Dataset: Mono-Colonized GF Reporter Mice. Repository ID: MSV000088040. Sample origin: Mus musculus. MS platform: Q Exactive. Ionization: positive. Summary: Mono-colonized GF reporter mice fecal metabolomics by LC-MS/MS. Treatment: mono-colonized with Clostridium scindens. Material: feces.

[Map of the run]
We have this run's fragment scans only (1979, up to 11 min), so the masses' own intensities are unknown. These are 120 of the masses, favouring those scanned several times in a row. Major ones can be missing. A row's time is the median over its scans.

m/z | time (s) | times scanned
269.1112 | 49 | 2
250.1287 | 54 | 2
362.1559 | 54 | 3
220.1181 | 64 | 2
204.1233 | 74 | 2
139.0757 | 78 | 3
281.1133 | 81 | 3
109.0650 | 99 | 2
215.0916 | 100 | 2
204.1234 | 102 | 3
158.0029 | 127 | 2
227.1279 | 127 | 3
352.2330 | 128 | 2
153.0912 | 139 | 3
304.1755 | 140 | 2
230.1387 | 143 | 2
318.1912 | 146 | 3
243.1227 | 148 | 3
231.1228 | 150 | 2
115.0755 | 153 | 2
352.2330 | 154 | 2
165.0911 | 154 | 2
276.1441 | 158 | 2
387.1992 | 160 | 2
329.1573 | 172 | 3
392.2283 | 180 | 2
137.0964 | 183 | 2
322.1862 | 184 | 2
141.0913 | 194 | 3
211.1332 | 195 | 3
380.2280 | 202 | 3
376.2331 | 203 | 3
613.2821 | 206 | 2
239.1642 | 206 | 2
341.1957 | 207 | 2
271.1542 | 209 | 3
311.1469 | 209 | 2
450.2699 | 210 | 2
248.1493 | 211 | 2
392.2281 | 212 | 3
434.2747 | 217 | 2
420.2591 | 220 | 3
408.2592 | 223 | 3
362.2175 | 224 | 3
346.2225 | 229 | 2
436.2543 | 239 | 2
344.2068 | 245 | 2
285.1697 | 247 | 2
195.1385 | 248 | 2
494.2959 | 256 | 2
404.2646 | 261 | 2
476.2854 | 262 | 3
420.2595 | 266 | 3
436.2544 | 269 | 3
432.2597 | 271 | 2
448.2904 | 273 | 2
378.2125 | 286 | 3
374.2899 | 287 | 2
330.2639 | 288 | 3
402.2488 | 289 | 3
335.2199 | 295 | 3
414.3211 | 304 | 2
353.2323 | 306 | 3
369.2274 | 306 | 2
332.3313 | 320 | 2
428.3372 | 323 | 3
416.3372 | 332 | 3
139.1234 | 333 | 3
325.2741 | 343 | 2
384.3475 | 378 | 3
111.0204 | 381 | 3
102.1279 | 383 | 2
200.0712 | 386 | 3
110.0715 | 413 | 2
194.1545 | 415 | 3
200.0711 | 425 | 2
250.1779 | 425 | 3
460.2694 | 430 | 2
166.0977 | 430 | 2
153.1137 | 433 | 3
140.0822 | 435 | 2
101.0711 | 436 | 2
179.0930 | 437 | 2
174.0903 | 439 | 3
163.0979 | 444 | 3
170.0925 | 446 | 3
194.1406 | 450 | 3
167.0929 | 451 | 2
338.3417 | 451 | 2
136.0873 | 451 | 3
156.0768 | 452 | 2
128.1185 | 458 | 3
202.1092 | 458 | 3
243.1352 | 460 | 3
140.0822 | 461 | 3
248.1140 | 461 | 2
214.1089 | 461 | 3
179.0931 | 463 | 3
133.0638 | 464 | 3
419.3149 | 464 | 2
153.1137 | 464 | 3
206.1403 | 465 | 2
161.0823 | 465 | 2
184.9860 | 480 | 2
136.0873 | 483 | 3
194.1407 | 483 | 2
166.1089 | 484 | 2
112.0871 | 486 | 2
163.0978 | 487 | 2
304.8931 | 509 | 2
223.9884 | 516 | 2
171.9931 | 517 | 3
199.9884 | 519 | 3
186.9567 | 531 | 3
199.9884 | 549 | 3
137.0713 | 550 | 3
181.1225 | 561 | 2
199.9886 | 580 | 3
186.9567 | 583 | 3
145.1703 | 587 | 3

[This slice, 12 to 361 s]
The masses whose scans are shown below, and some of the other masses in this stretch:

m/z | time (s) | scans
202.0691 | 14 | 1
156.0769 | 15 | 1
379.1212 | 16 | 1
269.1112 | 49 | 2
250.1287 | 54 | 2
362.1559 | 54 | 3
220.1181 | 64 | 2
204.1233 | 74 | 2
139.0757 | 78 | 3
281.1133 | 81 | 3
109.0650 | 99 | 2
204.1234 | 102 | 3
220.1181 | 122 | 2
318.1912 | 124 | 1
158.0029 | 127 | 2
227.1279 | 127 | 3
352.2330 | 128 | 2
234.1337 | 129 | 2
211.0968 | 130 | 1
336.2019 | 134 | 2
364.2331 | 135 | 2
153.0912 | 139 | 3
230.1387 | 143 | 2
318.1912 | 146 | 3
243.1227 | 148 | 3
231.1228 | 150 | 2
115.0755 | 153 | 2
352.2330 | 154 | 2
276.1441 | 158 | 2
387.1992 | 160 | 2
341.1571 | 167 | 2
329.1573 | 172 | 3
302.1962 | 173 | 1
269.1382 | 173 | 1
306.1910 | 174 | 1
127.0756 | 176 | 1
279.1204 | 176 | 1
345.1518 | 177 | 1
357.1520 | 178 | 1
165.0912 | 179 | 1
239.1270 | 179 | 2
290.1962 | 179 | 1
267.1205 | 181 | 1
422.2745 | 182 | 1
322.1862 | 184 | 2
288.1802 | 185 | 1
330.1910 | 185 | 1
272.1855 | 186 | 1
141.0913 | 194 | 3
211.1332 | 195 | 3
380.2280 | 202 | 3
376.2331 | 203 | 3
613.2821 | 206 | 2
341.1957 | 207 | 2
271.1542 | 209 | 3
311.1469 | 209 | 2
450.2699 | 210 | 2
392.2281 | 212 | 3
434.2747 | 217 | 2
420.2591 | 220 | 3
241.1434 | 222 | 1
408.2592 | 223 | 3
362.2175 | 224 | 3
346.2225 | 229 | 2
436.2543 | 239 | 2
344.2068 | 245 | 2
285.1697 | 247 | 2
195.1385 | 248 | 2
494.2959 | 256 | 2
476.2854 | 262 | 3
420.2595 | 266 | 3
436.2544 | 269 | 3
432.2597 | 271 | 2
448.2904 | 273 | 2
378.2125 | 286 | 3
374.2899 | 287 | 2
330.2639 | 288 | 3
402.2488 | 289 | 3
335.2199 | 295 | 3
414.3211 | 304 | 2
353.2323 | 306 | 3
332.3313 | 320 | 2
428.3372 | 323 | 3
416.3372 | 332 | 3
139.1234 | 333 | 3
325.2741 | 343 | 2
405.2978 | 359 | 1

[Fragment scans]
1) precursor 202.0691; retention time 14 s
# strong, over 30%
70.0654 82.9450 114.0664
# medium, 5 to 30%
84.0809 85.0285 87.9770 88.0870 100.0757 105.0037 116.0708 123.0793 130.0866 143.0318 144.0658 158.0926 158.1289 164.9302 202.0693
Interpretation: Ion formula C6H13NNaO5+; adduct and structure open. A better scan would help confirm this.

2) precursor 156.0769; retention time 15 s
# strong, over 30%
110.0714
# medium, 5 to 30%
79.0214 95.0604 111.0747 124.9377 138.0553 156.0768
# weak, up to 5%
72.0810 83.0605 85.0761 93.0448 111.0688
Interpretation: Likely histidine, NC(Cc1c[nH]cn1)C(=O)O (C6H9N3O2, [M+H]+). Confidence 0.89.
Annotated peaks:
- 156.0768: C6H10N3O2+ (precursor)
- 110.0714: C5H8N3+ histidine immonium
- 95.0604: C5H7N2+
Possible structures for C6H9N3O2 [M+H]+ (probability):
- histidine, NC(Cc1c[nH]cn1)C(=O)O: 0.89
- other: 0.11

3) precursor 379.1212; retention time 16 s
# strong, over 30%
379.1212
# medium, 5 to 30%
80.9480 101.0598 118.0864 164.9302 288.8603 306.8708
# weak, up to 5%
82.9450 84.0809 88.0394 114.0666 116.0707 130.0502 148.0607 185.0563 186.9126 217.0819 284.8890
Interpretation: Small ions: 130.0502 C5H8NO3+, 118.0864 C5H12NO2+, 116.0707 C5H10NO2+, 114.0666 C4H8N3O+, 101.0598 C5H9O2+, 88.0394 C3H6NO2+, 84.0809 C5H10N+.

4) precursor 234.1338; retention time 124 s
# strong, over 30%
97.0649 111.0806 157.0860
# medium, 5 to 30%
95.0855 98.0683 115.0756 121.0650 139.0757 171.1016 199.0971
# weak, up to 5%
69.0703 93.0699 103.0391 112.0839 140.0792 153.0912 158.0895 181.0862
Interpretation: Ion formula C10H20NO5+; adduct and structure open. Confidence 1.00. Likely class: Lactones.
Annotated peaks:
- 199.0971: C10H15O4+
- 181.0862: C10H13O3+
- 171.1016: C9H15O3+
- 157.0860: C8H13O3+
- 153.0912: C9H13O2+
- 139.0757: C8H11O2+
- 121.0650: C8H9O+
- 115.0756: C6H11O2+
- 111.0806: C7H11O+
- 97.0649: C6H9O+
- 95.0855: C7H11+

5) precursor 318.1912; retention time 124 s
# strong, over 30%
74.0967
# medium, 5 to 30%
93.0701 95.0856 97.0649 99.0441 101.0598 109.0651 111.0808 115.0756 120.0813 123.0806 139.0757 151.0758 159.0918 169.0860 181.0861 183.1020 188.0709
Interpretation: Ion formula C15H28NO6+; adduct and structure open. Confidence 0.97.
Annotated peaks:
- 183.1020: C10H15O3+
- 169.0860: C9H13O3+
- 151.0758: C9H11O2+
- 139.0757: C8H11O2+
- 115.0756: C6H11O2+
- 111.0808: C7H11O+
- 109.0651: C7H9O+
- 101.0598: C5H9O2+
- 99.0441: C5H7O2+
- 97.0649: C6H9O+
- 95.0856: C7H11+
- 93.0701: C7H9+

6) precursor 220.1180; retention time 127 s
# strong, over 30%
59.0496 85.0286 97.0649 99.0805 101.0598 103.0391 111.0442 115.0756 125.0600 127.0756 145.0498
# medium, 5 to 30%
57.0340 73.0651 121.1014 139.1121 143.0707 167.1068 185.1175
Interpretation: Ion C9H18NO5+, likely [M+NH4]+ of C9H14O5; structure open. Confidence 0.98.
Annotated peaks:
- 145.0498: C6H9O4+
- 143.0707: C7H11O3+
- 127.0756: C7H11O2+
- 125.0600: C7H9O2+
- 115.0756: C6H11O2+
- 111.0442: C6H7O2+
- 103.0391: C4H7O3+
- 101.0598: C5H9O2+
- 99.0805: C6H11O+
- 97.0649: C6H9O+
- 85.0286: C4H5O2+
- 73.0651: C4H9O+
- 59.0496: C3H7O+
- 57.0340: C3H5O+

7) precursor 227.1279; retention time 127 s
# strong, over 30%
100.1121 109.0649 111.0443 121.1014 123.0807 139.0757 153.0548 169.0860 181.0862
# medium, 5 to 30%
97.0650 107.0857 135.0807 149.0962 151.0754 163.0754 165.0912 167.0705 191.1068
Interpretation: Ion C12H19O4+, likely [M+H]+ of C12H18O4; structure open. Confidence 0.94.
Annotated peaks:
- 191.1068: C12H15O2+
- 181.0862: C10H13O3+
- 169.0860: C9H13O3+
- 167.0705: C9H11O3+
- 165.0912: C10H13O2+
- 163.0754: C10H11O2+
- 153.0548: C8H9O3+
- 151.0754: C9H11O2+
- 149.0962: C10H13O+
- 139.0757: C8H11O2+
- 135.0807: C9H11O+
- 111.0443: C6H7O2+
- 109.0649: C7H9O+
- 107.0857: C8H11+
- 97.0650: C6H9O+

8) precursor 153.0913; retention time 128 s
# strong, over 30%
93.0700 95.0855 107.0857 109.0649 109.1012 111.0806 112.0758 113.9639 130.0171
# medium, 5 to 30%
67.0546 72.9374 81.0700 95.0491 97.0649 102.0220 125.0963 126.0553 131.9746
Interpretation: Ion formula C9H13O2+; adduct and structure open. Confidence 1.00.
Annotated peaks:
- 125.0963: C8H13O+
- 111.0806: C7H11O+
- 109.1012: C8H13+
- 109.0649: C7H9O+
- 107.0857: C8H11+
- 97.0649: C6H9O+
- 95.0855: C7H11+
- 95.0491: C6H7O+
- 93.0700: C7H9+
- 81.0700: C6H9+
- 67.0546: C5H7+

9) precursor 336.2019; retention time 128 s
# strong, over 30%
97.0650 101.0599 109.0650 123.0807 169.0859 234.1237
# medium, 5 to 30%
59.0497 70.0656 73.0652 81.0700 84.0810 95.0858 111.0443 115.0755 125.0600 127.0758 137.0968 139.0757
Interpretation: Ion C15H30NO7+, likely [M+NH4]+ of C15H26O7; structure open. Confidence 0.94.
Annotated peaks:
- 169.0859: C9H13O3+
- 139.0757: C8H11O2+
- 127.0758: C7H11O2+
- 125.0600: C7H9O2+
- 115.0755: C6H11O2+
- 111.0443: C6H7O2+
- 109.0650: C7H9O+
- 101.0599: C5H9O2+
- 97.0650: C6H9O+
- 95.0858: C7H11+
- 81.0700: C6H9+
- 73.0652: C4H9O+
- 59.0497: C3H7O+

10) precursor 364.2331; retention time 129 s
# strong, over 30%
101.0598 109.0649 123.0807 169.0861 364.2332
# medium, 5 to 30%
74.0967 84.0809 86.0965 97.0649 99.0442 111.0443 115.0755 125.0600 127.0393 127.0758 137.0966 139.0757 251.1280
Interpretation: Ion formula C17H34NO7+; adduct and structure open. Confidence 0.98.
Annotated peaks:
- 364.2332: C17H34NO7+ (precursor)
- 251.1280: C14H19O4+
- 169.0861: C9H13O3+
- 139.0757: C8H11O2+
- 127.0758: C7H11O2+
- 127.0393: C6H7O3+
- 125.0600: C7H9O2+
- 115.0755: C6H11O2+
- 111.0443: C6H7O2+
- 109.0649: C7H9O+
- 101.0598: C5H9O2+
- 99.0442: C5H7O2+
- 97.0649: C6H9O+

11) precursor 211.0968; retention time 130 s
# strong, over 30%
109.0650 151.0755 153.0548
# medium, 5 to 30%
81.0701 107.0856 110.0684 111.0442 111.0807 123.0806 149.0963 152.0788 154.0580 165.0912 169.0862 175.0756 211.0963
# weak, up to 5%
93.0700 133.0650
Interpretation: Ion formula C11H15O4+; adduct and structure open. Confidence 1.00.
Annotated peaks:
- 211.0963: C11H15O4+ (precursor)
- 175.0756: C11H11O2+
- 169.0862: C9H13O3+
- 165.0912: C10H13O2+
- 153.0548: C8H9O3+
- 151.0755: C9H11O2+
- 149.0963: C10H13O+
- 133.0650: C9H9O+
- 111.0807: C7H11O+
- 111.0442: C6H7O2+
- 109.0650: C7H9O+
- 107.0856: C8H11+
- 93.0700: C7H9+
- 81.0701: C6H9+

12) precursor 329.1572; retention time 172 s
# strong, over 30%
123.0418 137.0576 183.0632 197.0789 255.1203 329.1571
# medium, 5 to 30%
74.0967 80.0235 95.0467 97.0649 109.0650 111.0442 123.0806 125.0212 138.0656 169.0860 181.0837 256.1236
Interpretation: Ion C14H26NaO7+, likely [M+Na]+ of C14H26O7; structure open. Confidence 0.80.
Annotated peaks:
- 329.1571: C14H26NaO7+ (precursor)
- 255.1203: C11H20NaO5+
- 197.0789: C8H14NaO4+
- 183.0632: C7H12NaO4+
- 181.0837: C8H14NaO3+
- 169.0860: C9H13O3+
- 137.0576: C6H10NaO2+
- 125.0212: C4H6NaO3+
- 123.0418: C5H8NaO2+
- 111.0442: C6H7O2+
- 109.0650: C7H9O+
- 97.0649: C6H9O+
- 95.0467: C4H8NaO+

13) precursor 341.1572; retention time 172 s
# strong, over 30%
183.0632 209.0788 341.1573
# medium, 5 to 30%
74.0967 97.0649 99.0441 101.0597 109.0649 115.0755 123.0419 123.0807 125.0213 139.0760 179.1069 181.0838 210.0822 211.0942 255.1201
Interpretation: Ion C15H26NaO7+, likely [M+Na]+ of C15H26O7; structure open. Confidence 0.80.
Annotated peaks:
- 341.1573: C15H26NaO7+ (precursor)
- 255.1201: C11H20NaO5+
- 211.0942: C9H16NaO4+
- 209.0788: C9H14NaO4+
- 183.0632: C7H12NaO4+
- 181.0838: C8H14NaO3+
- 179.1069: C11H15O2+
- 139.0760: C8H11O2+
- 125.0213: C4H6NaO3+
- 123.0419: C5H8NaO2+
- 115.0755: C6H11O2+
- 109.0649: C7H9O+
- 101.0597: C5H9O2+
- 99.0441: C5H7O2+
- 97.0649: C6H9O+

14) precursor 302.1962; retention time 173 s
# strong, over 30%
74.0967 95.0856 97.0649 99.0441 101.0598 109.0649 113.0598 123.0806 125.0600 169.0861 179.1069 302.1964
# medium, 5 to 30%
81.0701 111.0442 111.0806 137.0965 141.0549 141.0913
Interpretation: Best ion formula, uncertain: C15H28NO5+. A better scan would help confirm this. Confidence 0.90.
Annotated peaks:
- 302.1964: C15H28NO5+ (precursor)
- 169.0861: C9H13O3+
- 141.0913: C8H13O2+
- 141.0549: C7H9O3+
- 125.0600: C7H9O2+
- 113.0598: C6H9O2+
- 111.0806: C7H11O+
- 111.0442: C6H7O2+
- 109.0649: C7H9O+
- 101.0598: C5H9O2+
- 99.0441: C5H7O2+
- 97.0649: C6H9O+
- 95.0856: C7H11+
- 81.0701: C6H9+

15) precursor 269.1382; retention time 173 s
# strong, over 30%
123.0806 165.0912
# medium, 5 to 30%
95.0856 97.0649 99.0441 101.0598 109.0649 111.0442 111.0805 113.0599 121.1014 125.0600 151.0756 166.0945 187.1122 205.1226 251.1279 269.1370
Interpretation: Ion formula C14H21O5+; adduct and structure open. A better scan would help confirm this. Confidence 0.97.
Annotated peaks:
- 269.1370: C14H21O5+ (precursor)
- 251.1279: C14H19O4+
- 205.1226: C13H17O2+
- 187.1122: C13H15O+
- 165.0912: C10H13O2+
- 151.0756: C9H11O2+
- 125.0600: C7H9O2+
- 113.0599: C6H9O2+
- 111.0805: C7H11O+
- 111.0442: C6H7O2+
- 109.0649: C7H9O+
- 101.0598: C5H9O2+
- 99.0441: C5H7O2+
- 97.0649: C6H9O+
- 95.0856: C7H11+

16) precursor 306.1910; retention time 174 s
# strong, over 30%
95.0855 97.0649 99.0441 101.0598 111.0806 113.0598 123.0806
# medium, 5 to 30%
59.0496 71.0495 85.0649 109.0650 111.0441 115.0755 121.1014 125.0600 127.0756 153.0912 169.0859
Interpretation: Ion C14H28NO6+, likely [M+NH4]+ of C14H24O6; structure open. Confidence 0.82.
Annotated peaks:
- 153.0912: C9H13O2+
- 127.0756: C7H11O2+
- 125.0600: C7H9O2+
- 115.0755: C6H11O2+
- 113.0598: C6H9O2+
- 111.0806: C7H11O+
- 111.0441: C6H7O2+
- 109.0650: C7H9O+
- 101.0598: C5H9O2+
- 99.0441: C5H7O2+
- 97.0649: C6H9O+
- 95.0855: C7H11+
- 85.0649: C5H9O+
- 71.0495: C4H7O+
- 59.0496: C3H7O+

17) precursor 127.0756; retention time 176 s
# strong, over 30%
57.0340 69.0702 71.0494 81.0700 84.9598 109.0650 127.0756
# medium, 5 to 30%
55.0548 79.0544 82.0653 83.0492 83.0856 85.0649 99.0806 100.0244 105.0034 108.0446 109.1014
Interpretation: Ion C7H11O2+, likely [M+H]+ of C7H10O2; structure open. Confidence 0.88.
Annotated peaks:
- 127.0756: C7H11O2+ (precursor)
- 109.0650: C7H9O+
- 99.0806: C6H11O+
- 85.0649: C5H9O+
- 83.0856: C6H11+
- 83.0492: C5H7O+
- 81.0700: C6H9+
- 79.0544: C6H7+
- 71.0494: C4H7O+
- 69.0702: C5H9+
- 57.0340: C3H5O+
- 55.0548: C4H7+

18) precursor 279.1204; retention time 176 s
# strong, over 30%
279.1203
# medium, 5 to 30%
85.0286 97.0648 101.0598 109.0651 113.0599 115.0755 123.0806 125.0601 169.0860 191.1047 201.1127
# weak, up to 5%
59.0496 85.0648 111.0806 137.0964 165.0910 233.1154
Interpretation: Best ion formula, uncertain: C13H20NaO5+. Confidence 0.58.
Annotated peaks:
- 279.1203: C13H20NaO5+ (precursor)
- 233.1154: C12H18NaO3+
- 201.1127: C10H17O4+
- 191.1047: C10H16NaO2+
- 169.0860: C9H13O3+
- 165.0910: C10H13O2+
- 125.0601: C7H9O2+
- 115.0755: C6H11O2+
- 113.0599: C6H9O2+
- 111.0806: C7H11O+
- 109.0651: C7H9O+
- 101.0598: C5H9O2+
- 97.0648: C6H9O+
- 85.0648: C5H9O+
- 85.0286: C4H5O2+
- 59.0496: C3H7O+

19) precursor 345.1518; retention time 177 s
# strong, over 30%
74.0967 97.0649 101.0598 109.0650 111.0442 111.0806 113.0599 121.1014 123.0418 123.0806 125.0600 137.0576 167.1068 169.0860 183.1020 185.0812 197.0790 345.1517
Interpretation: Small ions: 125.0600 C7H9O2+, 113.0599 C6H9O2+, 111.0806 C7H11O+, 111.0442 C6H7O2+, 109.0650 C7H9O+, 101.0598 C5H9O2+, 97.0649 C6H9O+, 74.0967 C4H12N+.

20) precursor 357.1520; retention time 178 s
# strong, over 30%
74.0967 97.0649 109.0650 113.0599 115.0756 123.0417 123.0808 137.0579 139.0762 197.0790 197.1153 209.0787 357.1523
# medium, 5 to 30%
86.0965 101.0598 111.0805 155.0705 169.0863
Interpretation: Small ions: 155.0705 C8H11O3+, 139.0762 C8H11O2+, 115.0756 C6H11O2+, 113.0599 C6H9O2+, 111.0805 C7H11O+, 109.0650 C7H9O+, 101.0598 C5H9O2+, 97.0649 C6H9O+, 86.0965 C5H12N+, 74.0967 C4H12N+. Possible markers: 86.0965 (leucine or isoleucine immonium).

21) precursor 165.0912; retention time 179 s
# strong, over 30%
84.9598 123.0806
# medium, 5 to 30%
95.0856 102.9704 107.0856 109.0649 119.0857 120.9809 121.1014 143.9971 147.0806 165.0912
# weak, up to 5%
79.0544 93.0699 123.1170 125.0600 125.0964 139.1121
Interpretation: Ion formula C10H13O2+; adduct and structure open. Some main peaks are unassigned, so the spectrum may be mixed.

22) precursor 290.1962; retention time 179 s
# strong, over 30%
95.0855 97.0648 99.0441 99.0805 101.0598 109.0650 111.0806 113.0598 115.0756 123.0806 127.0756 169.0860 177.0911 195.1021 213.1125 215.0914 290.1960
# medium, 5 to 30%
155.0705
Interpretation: Ion C14H28NO5+, likely [M+NH4]+ of C14H24O5; structure open. A better scan would help confirm this. Confidence 0.81.
Annotated peaks:
- 290.1960: C14H28NO5+ (precursor)
- 213.1125: C11H17O4+
- 195.1021: C11H15O3+
- 177.0911: C11H13O2+
- 155.0705: C8H11O3+
- 127.0756: C7H11O2+
- 115.0756: C6H11O2+
- 113.0598: C6H9O2+
- 111.0806: C7H11O+
- 109.0650: C7H9O+
- 101.0598: C5H9O2+
- 99.0805: C6H11O+
- 99.0441: C5H7O2+
- 97.0648: C6H9O+
- 95.0855: C7H11+

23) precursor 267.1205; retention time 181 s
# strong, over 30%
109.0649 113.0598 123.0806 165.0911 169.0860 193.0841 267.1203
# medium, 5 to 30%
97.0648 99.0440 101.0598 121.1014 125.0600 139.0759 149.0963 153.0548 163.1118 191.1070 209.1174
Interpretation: Ion C12H20NaO5+, likely [M+Na]+ of C12H20O5; structure open. Confidence 0.80.
Annotated peaks:
- 267.1203: C12H20NaO5+ (precursor)
- 209.1174: C12H17O3+
- 193.0841: C9H14NaO3+
- 191.1070: C12H15O2+
- 169.0860: C9H13O3+
- 165.0911: C10H13O2+
- 163.1118: C11H15O+
- 153.0548: C8H9O3+
- 149.0963: C10H13O+
- 139.0759: C8H11O2+
- 125.0600: C7H9O2+
- 113.0598: C6H9O2+
- 109.0649: C7H9O+
- 101.0598: C5H9O2+
- 99.0440: C5H7O2+
- 97.0648: C6H9O+

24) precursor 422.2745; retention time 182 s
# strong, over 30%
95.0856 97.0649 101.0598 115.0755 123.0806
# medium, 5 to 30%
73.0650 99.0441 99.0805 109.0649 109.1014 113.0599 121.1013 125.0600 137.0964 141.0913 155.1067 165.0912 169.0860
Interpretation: Ion C20H40NO8+, likely [M+NH4]+ of C20H36O8; structure open. Confidence 0.76.
Annotated peaks:
- 169.0860: C9H13O3+
- 165.0912: C10H13O2+
- 155.1067: C9H15O2+
- 141.0913: C8H13O2+
- 125.0600: C7H9O2+
- 115.0755: C6H11O2+
- 113.0599: C6H9O2+
- 109.1014: C8H13+
- 109.0649: C7H9O+
- 101.0598: C5H9O2+
- 99.0805: C6H11O+
- 99.0441: C5H7O2+
- 97.0649: C6H9O+
- 95.0856: C7H11+
- 73.0650: C4H9O+

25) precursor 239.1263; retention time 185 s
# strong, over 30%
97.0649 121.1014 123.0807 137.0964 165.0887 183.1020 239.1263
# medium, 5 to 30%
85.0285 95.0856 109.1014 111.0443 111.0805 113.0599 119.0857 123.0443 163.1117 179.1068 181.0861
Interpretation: Ion C11H20NaO4+, likely [M+Na]+ of C11H20O4; structure open. A better scan would help confirm this. Confidence 0.78.
Annotated peaks:
- 239.1263: C11H20NaO4+ (precursor)
- 183.1020: C10H15O3+
- 179.1068: C11H15O2+
- 165.0887: C8H14NaO2+
- 163.1117: C11H15O+
- 123.0443: C7H7O2+
- 119.0857: C9H11+
- 113.0599: C6H9O2+
- 111.0805: C7H11O+
- 111.0443: C6H7O2+
- 109.1014: C8H13+
- 97.0649: C6H9O+
- 95.0856: C7H11+
- 85.0285: C4H5O2+

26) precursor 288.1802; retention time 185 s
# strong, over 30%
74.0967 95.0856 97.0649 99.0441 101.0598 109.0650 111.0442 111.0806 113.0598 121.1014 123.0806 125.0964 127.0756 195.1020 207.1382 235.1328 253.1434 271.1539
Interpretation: Ion formula C14H26NO5+; adduct and structure open. Confidence 0.97.
Annotated peaks:
- 271.1539: C14H23O5+
- 253.1434: C14H21O4+
- 235.1328: C14H19O3+
- 207.1382: C13H19O2+
- 195.1020: C11H15O3+
- 127.0756: C7H11O2+
- 125.0964: C8H13O+
- 113.0598: C6H9O2+
- 111.0806: C7H11O+
- 111.0442: C6H7O2+
- 109.0650: C7H9O+
- 101.0598: C5H9O2+
- 99.0441: C5H7O2+
- 97.0649: C6H9O+
- 95.0856: C7H11+

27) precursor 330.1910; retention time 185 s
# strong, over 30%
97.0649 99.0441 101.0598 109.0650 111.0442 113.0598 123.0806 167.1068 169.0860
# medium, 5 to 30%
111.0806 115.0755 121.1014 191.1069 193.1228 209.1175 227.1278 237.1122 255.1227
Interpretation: Best ion formula, uncertain: C16H28NO6+. Confidence 0.56.
Annotated peaks:
- 255.1227: C13H19O5+
- 237.1122: C13H17O4+
- 227.1278: C12H19O4+
- 209.1175: C12H17O3+
- 193.1228: C12H17O2+
- 169.0860: C9H13O3+
- 167.1068: C10H15O2+
- 115.0755: C6H11O2+
- 113.0598: C6H9O2+
- 111.0806: C7H11O+
- 111.0442: C6H7O2+
- 109.0650: C7H9O+
- 101.0598: C5H9O2+
- 99.0441: C5H7O2+
- 97.0649: C6H9O+

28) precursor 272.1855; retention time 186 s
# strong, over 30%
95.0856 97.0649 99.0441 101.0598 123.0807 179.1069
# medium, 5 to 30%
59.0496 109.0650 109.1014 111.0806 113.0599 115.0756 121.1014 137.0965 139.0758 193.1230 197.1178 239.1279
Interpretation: Ion C14H26NO4+, likely [M+NH4]+ of C14H22O4; structure open. Confidence 0.81.
Annotated peaks:
- 197.1178: C11H17O3+
- 193.1230: C12H17O2+
- 179.1069: C11H15O2+
- 139.0758: C8H11O2+
- 115.0756: C6H11O2+
- 113.0599: C6H9O2+
- 111.0806: C7H11O+
- 109.1014: C8H13+
- 109.0650: C7H9O+
- 101.0598: C5H9O2+
- 99.0441: C5H7O2+
- 97.0649: C6H9O+
- 95.0856: C7H11+
- 59.0496: C3H7O+

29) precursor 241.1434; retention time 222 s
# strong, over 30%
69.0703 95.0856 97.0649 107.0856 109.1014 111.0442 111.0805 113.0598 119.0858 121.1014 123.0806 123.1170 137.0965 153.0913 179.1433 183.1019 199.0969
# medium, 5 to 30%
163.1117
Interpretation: Ion C13H21O4+, likely [M+H]+ of C13H20O4; structure open. Confidence 0.87.
Annotated peaks:
- 199.0969: C10H15O4+
- 183.1019: C10H15O3+
- 179.1433: C12H19O+
- 163.1117: C11H15O+
- 153.0913: C9H13O2+
- 123.1170: C9H15+
- 119.0858: C9H11+
- 113.0598: C6H9O2+
- 111.0805: C7H11O+
- 111.0442: C6H7O2+
- 109.1014: C8H13+
- 107.0856: C8H11+
- 97.0649: C6H9O+
- 95.0856: C7H11+
- 69.0703: C5H9+

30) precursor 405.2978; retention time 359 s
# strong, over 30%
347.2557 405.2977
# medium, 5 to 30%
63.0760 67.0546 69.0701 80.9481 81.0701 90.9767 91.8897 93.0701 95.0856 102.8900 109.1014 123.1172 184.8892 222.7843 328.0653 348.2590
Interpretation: Best ion formula, uncertain: C23H42NaO4+. A better scan would help confirm this. Confidence 0.71.
Annotated peaks:
- 405.2977: C23H42NaO4+ (precursor)
- 347.2557: C20H36NaO3+
- 123.1172: C9H15+
- 109.1014: C8H13+
- 95.0856: C7H11+
- 93.0701: C7H9+
- 81.0701: C6H9+
- 69.0701: C5H9+
- 67.0546: C5H7+

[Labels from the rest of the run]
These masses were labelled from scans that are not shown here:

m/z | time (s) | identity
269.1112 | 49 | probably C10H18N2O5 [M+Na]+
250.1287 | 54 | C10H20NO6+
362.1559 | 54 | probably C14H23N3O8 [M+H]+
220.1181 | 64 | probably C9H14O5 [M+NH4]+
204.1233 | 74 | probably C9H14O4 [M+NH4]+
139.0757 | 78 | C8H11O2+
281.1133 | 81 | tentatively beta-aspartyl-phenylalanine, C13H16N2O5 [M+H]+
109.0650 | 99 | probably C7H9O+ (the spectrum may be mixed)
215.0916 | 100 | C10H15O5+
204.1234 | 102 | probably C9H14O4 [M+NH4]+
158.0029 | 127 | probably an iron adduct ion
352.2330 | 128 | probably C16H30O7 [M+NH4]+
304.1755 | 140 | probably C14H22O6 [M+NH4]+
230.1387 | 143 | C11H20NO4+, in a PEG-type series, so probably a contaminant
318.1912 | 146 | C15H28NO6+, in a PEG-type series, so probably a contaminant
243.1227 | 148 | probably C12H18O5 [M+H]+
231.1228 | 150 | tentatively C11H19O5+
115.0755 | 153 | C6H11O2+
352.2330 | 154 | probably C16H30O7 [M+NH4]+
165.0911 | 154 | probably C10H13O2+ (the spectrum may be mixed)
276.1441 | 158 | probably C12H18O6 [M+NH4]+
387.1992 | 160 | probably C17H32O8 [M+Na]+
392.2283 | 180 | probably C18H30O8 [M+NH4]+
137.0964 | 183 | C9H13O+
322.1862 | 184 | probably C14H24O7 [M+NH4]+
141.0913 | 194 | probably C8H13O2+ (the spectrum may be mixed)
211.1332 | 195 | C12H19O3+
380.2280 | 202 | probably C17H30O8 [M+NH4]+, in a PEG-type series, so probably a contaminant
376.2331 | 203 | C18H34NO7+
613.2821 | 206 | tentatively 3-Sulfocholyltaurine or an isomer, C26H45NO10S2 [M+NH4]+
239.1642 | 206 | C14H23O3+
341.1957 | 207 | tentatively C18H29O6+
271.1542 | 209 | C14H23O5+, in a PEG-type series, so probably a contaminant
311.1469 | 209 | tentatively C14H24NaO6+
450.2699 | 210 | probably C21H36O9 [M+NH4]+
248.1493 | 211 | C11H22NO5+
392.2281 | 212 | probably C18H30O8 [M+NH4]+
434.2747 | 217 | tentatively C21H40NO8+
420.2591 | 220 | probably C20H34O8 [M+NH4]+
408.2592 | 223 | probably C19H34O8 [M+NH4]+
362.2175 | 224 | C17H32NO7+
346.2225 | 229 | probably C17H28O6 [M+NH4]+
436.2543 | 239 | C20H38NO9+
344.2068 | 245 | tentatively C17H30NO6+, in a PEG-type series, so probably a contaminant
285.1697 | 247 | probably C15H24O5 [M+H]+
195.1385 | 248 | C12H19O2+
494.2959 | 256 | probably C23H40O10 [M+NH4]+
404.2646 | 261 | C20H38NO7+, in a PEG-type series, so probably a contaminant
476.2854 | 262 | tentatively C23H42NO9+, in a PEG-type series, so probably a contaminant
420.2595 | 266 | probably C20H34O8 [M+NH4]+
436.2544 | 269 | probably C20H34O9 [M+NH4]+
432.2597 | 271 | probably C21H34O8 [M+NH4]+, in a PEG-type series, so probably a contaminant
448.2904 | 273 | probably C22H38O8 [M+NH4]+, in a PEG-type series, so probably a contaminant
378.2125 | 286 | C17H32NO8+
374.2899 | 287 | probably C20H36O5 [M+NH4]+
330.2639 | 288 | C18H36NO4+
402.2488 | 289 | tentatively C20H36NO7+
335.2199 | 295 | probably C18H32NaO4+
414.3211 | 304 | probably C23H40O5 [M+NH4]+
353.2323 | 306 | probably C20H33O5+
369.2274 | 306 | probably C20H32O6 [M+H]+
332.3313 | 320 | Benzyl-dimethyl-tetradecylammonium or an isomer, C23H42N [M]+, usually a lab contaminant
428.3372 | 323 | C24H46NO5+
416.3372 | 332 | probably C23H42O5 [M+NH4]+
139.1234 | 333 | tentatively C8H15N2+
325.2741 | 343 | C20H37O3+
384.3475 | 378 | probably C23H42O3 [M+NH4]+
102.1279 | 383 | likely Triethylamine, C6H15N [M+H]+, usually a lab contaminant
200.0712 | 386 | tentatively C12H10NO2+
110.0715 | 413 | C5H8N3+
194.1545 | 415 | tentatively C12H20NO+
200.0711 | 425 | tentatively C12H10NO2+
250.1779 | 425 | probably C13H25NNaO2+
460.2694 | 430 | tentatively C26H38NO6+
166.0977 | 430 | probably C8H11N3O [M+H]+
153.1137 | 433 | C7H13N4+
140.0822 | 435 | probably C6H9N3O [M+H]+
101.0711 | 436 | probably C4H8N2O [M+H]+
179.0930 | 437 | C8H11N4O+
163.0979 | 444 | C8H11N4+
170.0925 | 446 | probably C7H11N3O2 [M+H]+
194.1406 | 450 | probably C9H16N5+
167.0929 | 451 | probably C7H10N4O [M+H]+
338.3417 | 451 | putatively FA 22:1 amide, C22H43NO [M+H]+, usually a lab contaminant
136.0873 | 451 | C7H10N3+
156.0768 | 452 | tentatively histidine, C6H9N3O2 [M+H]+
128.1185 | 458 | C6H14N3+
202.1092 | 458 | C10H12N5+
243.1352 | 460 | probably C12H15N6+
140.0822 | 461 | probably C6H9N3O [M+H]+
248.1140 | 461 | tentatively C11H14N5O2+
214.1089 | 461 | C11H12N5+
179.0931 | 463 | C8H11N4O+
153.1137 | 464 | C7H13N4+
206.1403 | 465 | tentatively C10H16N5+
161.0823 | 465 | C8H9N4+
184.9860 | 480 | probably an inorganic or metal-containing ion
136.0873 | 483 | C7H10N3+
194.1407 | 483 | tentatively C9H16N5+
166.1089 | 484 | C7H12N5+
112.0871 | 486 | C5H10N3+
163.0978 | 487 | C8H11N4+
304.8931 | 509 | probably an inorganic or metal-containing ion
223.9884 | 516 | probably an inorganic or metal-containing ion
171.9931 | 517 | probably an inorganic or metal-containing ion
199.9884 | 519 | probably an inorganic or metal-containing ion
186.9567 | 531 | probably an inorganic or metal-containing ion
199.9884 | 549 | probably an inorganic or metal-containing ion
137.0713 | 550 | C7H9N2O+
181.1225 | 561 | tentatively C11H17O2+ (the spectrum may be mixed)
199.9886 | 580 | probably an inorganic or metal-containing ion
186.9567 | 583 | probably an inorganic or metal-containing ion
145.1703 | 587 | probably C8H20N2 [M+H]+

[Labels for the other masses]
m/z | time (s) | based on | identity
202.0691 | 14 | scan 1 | probably C6H13NNaO5+
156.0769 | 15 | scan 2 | likely histidine, C6H9N3O2 [M+H]+
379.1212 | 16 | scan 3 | not assigned
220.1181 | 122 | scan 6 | probably C9H14O5 [M+NH4]+
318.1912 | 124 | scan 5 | C15H28NO6+, in a PEG-type series, so probably a contaminant
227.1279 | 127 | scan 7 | probably C12H18O4 [M+H]+
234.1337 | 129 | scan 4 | C10H20NO5+
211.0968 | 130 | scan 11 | C11H15O4+
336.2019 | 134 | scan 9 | probably C15H26O7 [M+NH4]+, in a PEG-type series, so probably a contaminant
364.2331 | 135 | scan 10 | C17H34NO7+, in a PEG-type series, so probably a contaminant
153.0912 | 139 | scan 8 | C9H13O2+
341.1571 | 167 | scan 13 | probably C15H26O7 [M+Na]+
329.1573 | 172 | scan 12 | probably C14H26O7 [M+Na]+
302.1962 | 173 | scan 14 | tentatively C15H28NO5+
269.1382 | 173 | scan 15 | probably C14H21O5+
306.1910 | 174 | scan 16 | probably C14H24O6 [M+NH4]+, in a PEG-type series, so probably a contaminant
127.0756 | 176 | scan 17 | probably C7H10O2 [M+H]+
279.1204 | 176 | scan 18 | tentatively C13H20NaO5+
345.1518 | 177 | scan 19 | not assigned
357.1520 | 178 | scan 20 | not assigned
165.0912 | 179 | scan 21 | probably C10H13O2+ (the spectrum may be mixed)
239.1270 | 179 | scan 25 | probably C11H20O4 [M+Na]+
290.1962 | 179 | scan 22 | probably C14H24O5 [M+NH4]+
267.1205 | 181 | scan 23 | probably C12H20O5 [M+Na]+
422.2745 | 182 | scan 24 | probably C20H36O8 [M+NH4]+, in a PEG-type series, so probably a contaminant
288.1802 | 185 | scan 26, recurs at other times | C14H26NO5+ (perhaps background, or a peak's tail)
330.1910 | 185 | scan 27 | tentatively C16H28NO6+
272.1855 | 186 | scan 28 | probably C14H22O4 [M+NH4]+
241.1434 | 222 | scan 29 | probably C13H20O4 [M+H]+
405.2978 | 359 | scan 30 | tentatively C23H42NaO4+
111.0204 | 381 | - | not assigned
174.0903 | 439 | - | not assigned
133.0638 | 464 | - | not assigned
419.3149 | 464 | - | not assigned